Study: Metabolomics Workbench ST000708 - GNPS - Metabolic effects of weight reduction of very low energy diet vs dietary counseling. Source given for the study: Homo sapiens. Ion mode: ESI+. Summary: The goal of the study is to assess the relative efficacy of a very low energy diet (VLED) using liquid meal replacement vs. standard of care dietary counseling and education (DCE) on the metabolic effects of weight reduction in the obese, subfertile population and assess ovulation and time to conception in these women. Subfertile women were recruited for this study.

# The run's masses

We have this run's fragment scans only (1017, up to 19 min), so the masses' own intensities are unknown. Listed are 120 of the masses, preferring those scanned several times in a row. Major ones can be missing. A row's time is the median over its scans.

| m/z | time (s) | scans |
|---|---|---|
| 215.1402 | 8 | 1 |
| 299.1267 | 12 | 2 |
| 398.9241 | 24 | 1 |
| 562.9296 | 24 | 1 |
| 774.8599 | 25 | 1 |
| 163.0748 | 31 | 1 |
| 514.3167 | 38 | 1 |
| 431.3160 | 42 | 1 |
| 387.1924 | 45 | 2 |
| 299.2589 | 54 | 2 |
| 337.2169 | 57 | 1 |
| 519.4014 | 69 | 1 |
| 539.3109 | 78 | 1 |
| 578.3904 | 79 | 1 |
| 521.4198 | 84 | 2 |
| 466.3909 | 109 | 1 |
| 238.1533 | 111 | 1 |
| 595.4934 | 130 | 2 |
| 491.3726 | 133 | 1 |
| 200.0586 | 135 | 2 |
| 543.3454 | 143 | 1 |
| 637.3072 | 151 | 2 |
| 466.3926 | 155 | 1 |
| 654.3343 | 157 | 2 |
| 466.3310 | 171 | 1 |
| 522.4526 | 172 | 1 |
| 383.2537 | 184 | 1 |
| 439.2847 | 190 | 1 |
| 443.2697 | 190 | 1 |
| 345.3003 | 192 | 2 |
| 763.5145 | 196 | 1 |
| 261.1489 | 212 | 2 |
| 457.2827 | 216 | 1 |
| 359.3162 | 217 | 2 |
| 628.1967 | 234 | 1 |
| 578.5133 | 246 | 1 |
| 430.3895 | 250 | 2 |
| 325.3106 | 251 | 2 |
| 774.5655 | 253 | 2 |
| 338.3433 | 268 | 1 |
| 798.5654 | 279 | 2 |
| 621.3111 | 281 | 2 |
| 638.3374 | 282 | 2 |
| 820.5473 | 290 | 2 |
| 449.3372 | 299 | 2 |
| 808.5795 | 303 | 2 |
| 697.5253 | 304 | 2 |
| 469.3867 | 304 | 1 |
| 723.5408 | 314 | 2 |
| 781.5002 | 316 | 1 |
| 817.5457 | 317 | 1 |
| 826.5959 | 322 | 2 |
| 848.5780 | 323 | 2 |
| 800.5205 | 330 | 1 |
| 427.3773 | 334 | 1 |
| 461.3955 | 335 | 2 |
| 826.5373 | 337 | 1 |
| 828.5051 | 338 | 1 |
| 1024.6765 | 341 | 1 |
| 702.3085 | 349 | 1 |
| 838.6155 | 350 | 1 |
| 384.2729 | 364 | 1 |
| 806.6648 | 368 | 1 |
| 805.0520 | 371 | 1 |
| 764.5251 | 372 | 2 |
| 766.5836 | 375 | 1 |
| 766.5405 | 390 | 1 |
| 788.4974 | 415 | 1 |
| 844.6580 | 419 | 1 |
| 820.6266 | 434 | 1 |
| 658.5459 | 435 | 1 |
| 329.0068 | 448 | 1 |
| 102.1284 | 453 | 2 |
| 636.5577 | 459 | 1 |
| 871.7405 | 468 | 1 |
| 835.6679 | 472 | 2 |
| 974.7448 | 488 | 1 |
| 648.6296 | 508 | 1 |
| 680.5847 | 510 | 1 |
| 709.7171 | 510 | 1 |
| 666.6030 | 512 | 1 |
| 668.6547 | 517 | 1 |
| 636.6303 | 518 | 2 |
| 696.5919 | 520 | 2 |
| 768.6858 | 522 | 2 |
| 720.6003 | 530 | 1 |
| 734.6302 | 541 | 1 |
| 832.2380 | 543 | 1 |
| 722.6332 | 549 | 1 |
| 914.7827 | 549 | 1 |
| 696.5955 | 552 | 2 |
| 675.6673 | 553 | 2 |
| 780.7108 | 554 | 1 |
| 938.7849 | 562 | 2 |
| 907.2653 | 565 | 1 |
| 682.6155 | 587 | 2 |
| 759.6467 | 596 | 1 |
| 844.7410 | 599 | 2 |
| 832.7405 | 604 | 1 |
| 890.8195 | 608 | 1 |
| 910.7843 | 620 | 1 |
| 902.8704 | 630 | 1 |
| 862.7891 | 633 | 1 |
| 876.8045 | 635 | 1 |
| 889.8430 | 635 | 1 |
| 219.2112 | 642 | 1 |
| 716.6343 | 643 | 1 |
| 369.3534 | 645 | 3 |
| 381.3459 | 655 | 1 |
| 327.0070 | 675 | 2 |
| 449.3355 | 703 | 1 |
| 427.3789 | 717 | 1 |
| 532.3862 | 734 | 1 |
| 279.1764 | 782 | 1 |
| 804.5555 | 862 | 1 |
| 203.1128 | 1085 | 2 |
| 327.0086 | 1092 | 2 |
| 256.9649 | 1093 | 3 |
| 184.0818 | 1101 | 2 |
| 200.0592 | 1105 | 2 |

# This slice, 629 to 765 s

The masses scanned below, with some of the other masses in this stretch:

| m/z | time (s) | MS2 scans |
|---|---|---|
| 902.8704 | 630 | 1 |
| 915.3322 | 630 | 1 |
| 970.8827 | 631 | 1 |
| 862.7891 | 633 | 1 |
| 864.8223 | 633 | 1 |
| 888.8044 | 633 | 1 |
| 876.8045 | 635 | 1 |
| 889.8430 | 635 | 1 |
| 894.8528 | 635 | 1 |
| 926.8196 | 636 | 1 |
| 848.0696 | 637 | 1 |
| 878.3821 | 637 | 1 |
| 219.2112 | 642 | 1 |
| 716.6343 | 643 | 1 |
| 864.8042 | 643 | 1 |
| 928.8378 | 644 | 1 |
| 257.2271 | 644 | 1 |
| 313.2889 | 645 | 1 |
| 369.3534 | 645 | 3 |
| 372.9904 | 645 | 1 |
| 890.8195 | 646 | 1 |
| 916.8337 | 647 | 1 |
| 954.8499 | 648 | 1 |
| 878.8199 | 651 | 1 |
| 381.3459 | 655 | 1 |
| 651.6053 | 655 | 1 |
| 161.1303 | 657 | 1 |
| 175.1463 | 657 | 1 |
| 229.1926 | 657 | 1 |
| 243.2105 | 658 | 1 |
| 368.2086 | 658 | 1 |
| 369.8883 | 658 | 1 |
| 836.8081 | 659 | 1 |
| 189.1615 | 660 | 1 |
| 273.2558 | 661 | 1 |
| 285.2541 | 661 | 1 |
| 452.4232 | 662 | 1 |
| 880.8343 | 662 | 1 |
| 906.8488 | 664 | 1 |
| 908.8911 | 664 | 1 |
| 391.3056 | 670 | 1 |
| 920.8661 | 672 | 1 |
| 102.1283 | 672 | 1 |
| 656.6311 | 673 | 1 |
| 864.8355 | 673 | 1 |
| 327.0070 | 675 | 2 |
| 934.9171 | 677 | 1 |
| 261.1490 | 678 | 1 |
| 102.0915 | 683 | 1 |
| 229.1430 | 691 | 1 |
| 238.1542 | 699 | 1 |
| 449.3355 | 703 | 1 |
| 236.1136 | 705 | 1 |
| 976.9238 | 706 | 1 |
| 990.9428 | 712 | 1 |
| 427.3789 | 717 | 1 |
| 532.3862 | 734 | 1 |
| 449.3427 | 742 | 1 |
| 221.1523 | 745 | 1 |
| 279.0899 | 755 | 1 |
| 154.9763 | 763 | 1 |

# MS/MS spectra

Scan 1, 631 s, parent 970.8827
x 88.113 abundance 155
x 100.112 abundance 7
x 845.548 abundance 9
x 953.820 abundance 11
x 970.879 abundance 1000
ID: Ion formula probably C62H116NO6+.

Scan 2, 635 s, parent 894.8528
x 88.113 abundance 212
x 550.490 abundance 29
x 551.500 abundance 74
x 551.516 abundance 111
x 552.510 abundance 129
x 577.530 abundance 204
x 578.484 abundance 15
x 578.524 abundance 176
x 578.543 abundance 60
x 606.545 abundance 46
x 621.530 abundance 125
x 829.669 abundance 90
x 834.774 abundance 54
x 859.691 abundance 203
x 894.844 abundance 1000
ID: Ion formula probably C56H112NO6+.

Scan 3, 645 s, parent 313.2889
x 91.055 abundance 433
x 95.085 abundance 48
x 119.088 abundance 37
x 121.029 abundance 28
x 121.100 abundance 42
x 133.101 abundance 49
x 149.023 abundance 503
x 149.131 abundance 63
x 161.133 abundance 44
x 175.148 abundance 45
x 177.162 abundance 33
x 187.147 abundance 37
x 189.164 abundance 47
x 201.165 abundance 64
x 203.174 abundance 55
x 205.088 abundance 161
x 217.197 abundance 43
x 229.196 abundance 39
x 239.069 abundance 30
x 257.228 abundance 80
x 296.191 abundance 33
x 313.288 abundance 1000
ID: Small ions: 161.133 C12H17+, 133.101 C10H13+, 121.100 C9H13+, 95.085 C7H11+.

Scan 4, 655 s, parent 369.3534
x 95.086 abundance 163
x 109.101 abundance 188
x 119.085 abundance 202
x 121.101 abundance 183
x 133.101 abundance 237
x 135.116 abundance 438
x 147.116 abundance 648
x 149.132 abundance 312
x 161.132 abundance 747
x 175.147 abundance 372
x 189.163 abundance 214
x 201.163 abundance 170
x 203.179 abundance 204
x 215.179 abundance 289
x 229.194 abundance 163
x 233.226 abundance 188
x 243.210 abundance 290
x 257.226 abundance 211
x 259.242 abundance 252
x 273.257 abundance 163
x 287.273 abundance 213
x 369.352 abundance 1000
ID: [M+H-H2O]+ of C27H46O; a weak lead is Cholesterol, CC(C)CCCC(C)C1CCC2C3CC=C4CC(O)CCC4(C)C3CCC12C or something close to it.
Chance of each structure for C27H46O [M+H-H2O]+:
0.42 Cholesterol, CC(C)CCCC(C)C1CCC2C3CC=C4CC(O)CCC4(C)C3CCC12C
0.58 something else
Peak assignments:
369.352 C27H45+ precursor
287.273 C21H35+
273.257 C20H33+
259.242 C19H31+
257.226 C19H29+
243.210 C18H27+
233.226 C17H29+
229.194 C17H25+
215.179 C16H23+
203.179 C15H23+
201.163 C15H21+
189.163 C14H21+
175.147 C13H19+
161.132 C12H17+
149.132 C11H17+
147.116 C11H15+
135.116 C10H15+
133.101 C10H13+
121.101 C9H13+
119.085 C9H11+
109.101 C8H13+
95.086 C7H11+

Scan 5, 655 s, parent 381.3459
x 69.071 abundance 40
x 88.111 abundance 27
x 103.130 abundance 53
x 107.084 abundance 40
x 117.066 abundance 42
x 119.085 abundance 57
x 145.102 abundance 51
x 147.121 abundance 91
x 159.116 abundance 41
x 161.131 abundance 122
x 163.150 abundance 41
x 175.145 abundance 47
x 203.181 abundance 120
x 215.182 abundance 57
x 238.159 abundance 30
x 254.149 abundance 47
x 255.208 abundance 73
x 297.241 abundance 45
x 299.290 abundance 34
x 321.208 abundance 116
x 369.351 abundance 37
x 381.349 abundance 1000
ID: Small ions: 145.102 C11H13+, 119.085 C9H11+.

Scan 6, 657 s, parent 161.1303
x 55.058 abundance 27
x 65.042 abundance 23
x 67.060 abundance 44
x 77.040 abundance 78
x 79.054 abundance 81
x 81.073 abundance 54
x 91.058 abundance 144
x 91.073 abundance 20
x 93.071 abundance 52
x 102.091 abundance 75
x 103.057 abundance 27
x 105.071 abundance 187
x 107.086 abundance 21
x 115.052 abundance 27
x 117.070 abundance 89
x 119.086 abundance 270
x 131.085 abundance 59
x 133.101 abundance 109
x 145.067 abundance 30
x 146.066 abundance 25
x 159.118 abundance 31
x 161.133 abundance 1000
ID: Small ions: 133.101 C10H13+, 131.085 C10H11+, 117.070 C9H9+.

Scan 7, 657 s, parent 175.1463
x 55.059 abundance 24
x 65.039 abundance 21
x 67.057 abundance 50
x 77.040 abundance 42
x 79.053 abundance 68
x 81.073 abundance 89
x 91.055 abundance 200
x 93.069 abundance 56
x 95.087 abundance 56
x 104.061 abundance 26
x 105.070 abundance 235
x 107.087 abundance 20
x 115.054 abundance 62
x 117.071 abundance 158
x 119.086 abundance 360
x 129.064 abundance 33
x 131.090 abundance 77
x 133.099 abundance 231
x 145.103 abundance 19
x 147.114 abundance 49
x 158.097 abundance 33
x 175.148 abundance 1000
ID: Losses from the precursor: C2H4 to 147.114, C3H6 to 133.099. Small ions: 105.070 C8H9+, 93.069 C7H9+, 79.053 C6H7+.

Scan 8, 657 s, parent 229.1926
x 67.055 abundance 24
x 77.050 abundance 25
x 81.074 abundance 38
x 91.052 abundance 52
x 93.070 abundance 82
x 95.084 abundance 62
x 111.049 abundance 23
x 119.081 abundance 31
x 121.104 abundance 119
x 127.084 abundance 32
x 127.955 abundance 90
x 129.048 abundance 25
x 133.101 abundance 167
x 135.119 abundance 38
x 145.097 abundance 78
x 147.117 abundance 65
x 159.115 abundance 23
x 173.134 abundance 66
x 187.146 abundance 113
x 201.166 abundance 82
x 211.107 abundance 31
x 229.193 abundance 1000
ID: Losses from the precursor: C3H6 to 187.146. Small ions: 93.070 C7H9+.

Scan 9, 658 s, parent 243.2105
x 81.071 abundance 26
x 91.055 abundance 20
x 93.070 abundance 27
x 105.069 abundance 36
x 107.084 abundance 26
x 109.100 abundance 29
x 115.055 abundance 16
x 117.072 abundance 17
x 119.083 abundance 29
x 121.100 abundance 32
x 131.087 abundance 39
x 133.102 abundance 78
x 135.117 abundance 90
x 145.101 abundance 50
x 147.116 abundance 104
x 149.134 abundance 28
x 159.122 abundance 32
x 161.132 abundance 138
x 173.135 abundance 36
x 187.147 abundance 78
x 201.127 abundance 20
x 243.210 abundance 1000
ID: Ion formula probably C18H27+. This scan alone may not settle the call.

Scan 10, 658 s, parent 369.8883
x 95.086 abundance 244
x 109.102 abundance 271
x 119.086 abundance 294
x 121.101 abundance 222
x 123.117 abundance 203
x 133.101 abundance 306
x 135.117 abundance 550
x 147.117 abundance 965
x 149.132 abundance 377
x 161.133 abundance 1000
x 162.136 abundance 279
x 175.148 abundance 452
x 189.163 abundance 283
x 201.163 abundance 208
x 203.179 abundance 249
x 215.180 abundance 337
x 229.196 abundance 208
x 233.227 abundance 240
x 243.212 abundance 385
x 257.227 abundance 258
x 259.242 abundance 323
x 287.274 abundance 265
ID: Small ions: 161.133 C12H17+, 149.132 C11H17+, 147.117 C11H15+, 135.117 C10H15+, 133.101 C10H13+, 123.117 C9H15+, 121.101 C9H13+, 119.086 C9H11+, 109.102 C8H13+.

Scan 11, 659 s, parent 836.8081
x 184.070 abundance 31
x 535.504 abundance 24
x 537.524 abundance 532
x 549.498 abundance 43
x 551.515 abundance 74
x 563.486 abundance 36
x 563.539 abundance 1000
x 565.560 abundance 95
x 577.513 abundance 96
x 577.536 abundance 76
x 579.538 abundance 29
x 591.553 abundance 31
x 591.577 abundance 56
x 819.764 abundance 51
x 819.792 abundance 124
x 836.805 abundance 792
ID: Ion formula probably C53H106NO5+.
Peak assignments:
836.805 C53H106NO5+ precursor
563.539 C37H71O3+
537.524 C35H69O3+

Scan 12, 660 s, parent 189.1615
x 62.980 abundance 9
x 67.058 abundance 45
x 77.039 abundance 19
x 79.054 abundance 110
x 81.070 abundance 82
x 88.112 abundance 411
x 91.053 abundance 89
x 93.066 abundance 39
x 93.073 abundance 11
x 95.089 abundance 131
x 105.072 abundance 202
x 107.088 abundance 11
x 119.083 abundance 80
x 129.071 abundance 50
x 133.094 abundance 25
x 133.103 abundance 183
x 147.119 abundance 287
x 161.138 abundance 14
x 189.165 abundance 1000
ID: Small ions: 81.070 C6H9+, 79.054 C6H7+.

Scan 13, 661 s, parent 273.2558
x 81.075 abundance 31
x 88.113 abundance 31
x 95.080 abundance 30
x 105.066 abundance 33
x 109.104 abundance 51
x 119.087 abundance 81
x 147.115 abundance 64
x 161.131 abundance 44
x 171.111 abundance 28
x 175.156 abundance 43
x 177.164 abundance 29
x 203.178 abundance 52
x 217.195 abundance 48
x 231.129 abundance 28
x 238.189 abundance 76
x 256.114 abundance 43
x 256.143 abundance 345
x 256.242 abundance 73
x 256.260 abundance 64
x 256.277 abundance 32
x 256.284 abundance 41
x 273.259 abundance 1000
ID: Small ions: 88.113 C5H14N+.

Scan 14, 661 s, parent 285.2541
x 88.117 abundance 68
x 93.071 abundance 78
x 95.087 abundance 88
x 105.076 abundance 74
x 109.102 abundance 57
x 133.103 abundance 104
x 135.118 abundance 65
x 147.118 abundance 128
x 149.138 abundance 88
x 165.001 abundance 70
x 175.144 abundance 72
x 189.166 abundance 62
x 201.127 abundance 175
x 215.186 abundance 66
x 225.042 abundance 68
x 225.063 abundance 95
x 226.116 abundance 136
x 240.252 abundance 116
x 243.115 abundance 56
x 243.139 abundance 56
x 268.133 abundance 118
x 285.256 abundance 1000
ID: Small ions: 109.102 C8H13+.

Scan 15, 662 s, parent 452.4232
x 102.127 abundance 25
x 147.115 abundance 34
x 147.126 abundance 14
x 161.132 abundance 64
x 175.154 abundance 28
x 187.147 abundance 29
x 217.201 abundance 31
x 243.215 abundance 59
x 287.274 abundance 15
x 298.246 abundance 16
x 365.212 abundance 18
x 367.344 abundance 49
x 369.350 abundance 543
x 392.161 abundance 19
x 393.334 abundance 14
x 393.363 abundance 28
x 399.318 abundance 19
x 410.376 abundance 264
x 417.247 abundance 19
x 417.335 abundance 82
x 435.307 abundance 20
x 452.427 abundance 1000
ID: Losses from the precursor: C3H6 to 410.376. Small ions: 161.132 C12H17+.

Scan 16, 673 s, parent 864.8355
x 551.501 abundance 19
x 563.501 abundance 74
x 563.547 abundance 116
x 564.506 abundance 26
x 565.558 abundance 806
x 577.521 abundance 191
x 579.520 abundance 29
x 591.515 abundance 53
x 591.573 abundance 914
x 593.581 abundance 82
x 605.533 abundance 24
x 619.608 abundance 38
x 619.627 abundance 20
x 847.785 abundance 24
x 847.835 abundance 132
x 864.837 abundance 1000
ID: Ion formula probably C55H108NO5+.

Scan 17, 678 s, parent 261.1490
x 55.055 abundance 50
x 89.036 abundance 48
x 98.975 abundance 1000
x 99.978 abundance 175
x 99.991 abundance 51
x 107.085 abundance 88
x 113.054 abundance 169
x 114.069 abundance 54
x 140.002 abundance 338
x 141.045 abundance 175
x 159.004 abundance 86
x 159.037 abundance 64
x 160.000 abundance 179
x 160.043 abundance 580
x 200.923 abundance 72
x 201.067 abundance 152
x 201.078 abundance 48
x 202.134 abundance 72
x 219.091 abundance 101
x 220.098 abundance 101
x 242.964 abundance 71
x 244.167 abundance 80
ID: Small ions: 107.085 C8H11+, 55.055 C4H7+.

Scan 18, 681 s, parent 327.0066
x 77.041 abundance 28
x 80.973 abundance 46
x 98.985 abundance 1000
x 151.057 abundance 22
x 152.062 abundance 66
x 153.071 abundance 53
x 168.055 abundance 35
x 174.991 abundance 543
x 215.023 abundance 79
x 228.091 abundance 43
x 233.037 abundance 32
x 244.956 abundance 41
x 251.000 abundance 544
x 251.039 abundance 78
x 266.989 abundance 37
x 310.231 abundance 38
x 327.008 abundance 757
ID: Ion C9H19Cl3O4P+, likely [M+H]+ of C9H18Cl3O4P; structure open.
Chance of each structure for C9H18Cl3O4P [M+H]+:
0.14 Tris(1-chloro-2-propyl)phosphate, CC(CCl)OP(=O)(OC(C)CCl)OC(C)CCl
0.03 Tris(3-chloropropyl) phosphate, O=P(OCCCCl)(OCCCCl)OCCCCl
0.83 something else
Peak assignments:
327.008 C9H19Cl3O4P+ precursor
174.991 C3H9ClO4P+

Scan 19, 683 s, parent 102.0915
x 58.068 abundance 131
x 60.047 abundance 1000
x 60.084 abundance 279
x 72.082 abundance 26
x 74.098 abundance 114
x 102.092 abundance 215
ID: Ion formula probably C5H12NO+. Much of the strong signal is not assigned to this ion.

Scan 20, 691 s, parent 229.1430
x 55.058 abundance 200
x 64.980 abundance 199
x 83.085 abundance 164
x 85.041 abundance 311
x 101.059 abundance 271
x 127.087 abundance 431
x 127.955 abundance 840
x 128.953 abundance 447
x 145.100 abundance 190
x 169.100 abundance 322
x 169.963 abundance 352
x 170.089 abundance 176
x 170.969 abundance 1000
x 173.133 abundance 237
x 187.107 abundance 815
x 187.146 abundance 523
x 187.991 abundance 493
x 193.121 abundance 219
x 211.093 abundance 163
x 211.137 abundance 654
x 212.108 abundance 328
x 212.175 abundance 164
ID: Losses from the precursor: 2 H2O to 193.121, C6H10O4 to 83.085. Small ions: 83.085 C6H11+.

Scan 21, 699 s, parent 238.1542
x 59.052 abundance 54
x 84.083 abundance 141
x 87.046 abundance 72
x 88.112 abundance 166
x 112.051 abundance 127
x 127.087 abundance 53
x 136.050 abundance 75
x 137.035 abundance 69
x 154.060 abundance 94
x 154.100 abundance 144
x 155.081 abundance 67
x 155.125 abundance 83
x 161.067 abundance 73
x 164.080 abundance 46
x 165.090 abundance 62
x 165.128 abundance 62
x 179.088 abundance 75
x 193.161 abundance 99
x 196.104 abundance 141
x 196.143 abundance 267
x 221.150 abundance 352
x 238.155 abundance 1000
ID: Losses from the precursor: C2H2O to 196.143. Small ions: 165.128 C11H17O+, 127.087 C6H11N2O+, 88.112 C5H14N+.

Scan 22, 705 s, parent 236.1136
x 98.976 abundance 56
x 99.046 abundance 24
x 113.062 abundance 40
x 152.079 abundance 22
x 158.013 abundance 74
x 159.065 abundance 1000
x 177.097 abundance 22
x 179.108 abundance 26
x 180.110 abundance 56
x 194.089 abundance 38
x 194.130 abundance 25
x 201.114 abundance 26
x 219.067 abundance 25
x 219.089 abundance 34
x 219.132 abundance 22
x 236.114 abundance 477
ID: [M+NH4]+ of C9H14O6; probably triacetin, CC(=O)OCC(COC(C)=O)OC(C)=O or a near isomer.
Chance of each structure for C9H14O6 [M+NH4]+:
0.40 triacetin, CC(=O)OCC(COC(C)=O)OC(C)=O
0.60 something else
Peak assignments:
236.114 C9H18NO6+ precursor
159.065 C7H11O4+

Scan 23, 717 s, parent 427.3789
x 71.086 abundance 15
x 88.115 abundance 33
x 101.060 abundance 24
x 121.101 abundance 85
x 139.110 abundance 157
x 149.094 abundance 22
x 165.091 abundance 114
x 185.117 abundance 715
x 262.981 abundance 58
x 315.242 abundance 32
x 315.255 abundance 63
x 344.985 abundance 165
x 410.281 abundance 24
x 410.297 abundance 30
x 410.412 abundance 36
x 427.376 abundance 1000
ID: Tentative formulas, best first: C26H51O4+ 0.61. If right, neutral C26H50O4, [M+H]+. Under C26H51O4+: fragments: 185.117 C10H17O3+, 165.091 C10H13O2+, 121.101 C9H13+.

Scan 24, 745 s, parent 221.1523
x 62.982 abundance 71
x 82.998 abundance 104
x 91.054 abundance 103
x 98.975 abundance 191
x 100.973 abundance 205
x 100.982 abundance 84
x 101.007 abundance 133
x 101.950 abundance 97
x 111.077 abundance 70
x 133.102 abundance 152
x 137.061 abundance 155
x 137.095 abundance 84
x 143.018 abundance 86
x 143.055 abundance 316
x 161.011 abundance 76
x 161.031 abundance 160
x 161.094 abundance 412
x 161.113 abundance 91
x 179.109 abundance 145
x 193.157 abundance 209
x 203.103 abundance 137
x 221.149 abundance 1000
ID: Losses from the precursor: CO to 193.157. Small ions: 133.102 C10H13+, 91.054 C7H7+.

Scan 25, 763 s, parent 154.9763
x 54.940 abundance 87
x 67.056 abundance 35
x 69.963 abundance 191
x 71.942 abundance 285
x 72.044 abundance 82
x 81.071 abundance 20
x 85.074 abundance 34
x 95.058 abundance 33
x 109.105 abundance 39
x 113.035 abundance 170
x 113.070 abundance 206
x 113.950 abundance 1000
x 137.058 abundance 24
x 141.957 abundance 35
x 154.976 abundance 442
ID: Reads as inorganic or metal-containing ion.

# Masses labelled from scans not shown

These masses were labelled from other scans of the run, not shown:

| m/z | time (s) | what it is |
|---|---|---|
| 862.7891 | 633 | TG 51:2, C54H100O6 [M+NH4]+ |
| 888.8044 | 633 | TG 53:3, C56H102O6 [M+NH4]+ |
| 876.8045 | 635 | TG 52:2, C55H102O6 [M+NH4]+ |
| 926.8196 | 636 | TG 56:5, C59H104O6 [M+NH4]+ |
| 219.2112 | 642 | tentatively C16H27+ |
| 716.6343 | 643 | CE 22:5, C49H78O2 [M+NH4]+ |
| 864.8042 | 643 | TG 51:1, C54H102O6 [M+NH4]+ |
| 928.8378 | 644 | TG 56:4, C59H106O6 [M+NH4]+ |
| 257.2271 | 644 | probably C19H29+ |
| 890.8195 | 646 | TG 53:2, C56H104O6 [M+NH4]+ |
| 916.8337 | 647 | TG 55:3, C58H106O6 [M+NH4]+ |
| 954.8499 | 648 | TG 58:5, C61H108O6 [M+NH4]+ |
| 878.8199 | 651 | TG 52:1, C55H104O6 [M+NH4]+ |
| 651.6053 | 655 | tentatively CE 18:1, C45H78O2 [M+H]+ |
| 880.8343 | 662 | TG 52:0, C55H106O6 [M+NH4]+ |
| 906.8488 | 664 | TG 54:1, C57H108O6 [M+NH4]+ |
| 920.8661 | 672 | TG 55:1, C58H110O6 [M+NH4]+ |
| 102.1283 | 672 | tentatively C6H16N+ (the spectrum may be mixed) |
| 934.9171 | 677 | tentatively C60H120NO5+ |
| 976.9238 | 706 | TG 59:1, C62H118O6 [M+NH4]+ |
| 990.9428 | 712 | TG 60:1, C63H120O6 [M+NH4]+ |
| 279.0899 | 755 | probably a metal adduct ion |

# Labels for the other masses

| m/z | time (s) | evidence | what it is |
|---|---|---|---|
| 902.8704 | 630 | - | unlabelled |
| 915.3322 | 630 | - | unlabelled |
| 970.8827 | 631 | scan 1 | tentatively C62H116NO6+ |
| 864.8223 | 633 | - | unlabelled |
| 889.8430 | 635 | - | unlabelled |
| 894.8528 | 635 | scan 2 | tentatively C56H112NO6+ |
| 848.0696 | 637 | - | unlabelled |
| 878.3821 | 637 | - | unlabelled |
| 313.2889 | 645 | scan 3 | unlabelled |
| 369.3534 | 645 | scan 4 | tentatively Cholesterol or an isomer, C27H46O [M+H-H2O]+ |
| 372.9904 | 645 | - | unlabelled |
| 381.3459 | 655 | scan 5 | unlabelled |
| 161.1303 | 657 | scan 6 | unlabelled |
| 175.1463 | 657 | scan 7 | unlabelled |
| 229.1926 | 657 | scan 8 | unlabelled |
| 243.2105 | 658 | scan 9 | tentatively C18H27+ |
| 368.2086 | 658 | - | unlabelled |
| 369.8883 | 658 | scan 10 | unlabelled |
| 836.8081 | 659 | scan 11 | tentatively C53H106NO5+ |
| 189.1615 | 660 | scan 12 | unlabelled |
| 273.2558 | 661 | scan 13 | unlabelled |
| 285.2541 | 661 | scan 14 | unlabelled |
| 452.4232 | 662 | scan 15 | unlabelled |
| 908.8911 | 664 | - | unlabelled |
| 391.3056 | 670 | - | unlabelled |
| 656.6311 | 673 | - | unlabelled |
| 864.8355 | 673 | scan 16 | perhaps an isotope peak of C55H108NO5+ |
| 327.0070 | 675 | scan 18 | probably C9H18Cl3O4P [M+H]+ |
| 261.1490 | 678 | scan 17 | unlabelled |
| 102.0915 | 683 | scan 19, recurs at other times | tentatively C5H12NO+ (the spectrum may be mixed) (perhaps background, or a peak's tail) |
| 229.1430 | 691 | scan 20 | unlabelled |
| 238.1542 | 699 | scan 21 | unlabelled |
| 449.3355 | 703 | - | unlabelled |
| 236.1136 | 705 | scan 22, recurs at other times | likely triacetin or an isomer, C9H14O6 [M+NH4]+ (perhaps background, or a peak's tail) |
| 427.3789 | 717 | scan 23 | unlabelled |
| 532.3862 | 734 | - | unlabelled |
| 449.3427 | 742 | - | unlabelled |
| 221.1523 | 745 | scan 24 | unlabelled |
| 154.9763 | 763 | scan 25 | probably an inorganic or metal-containing ion |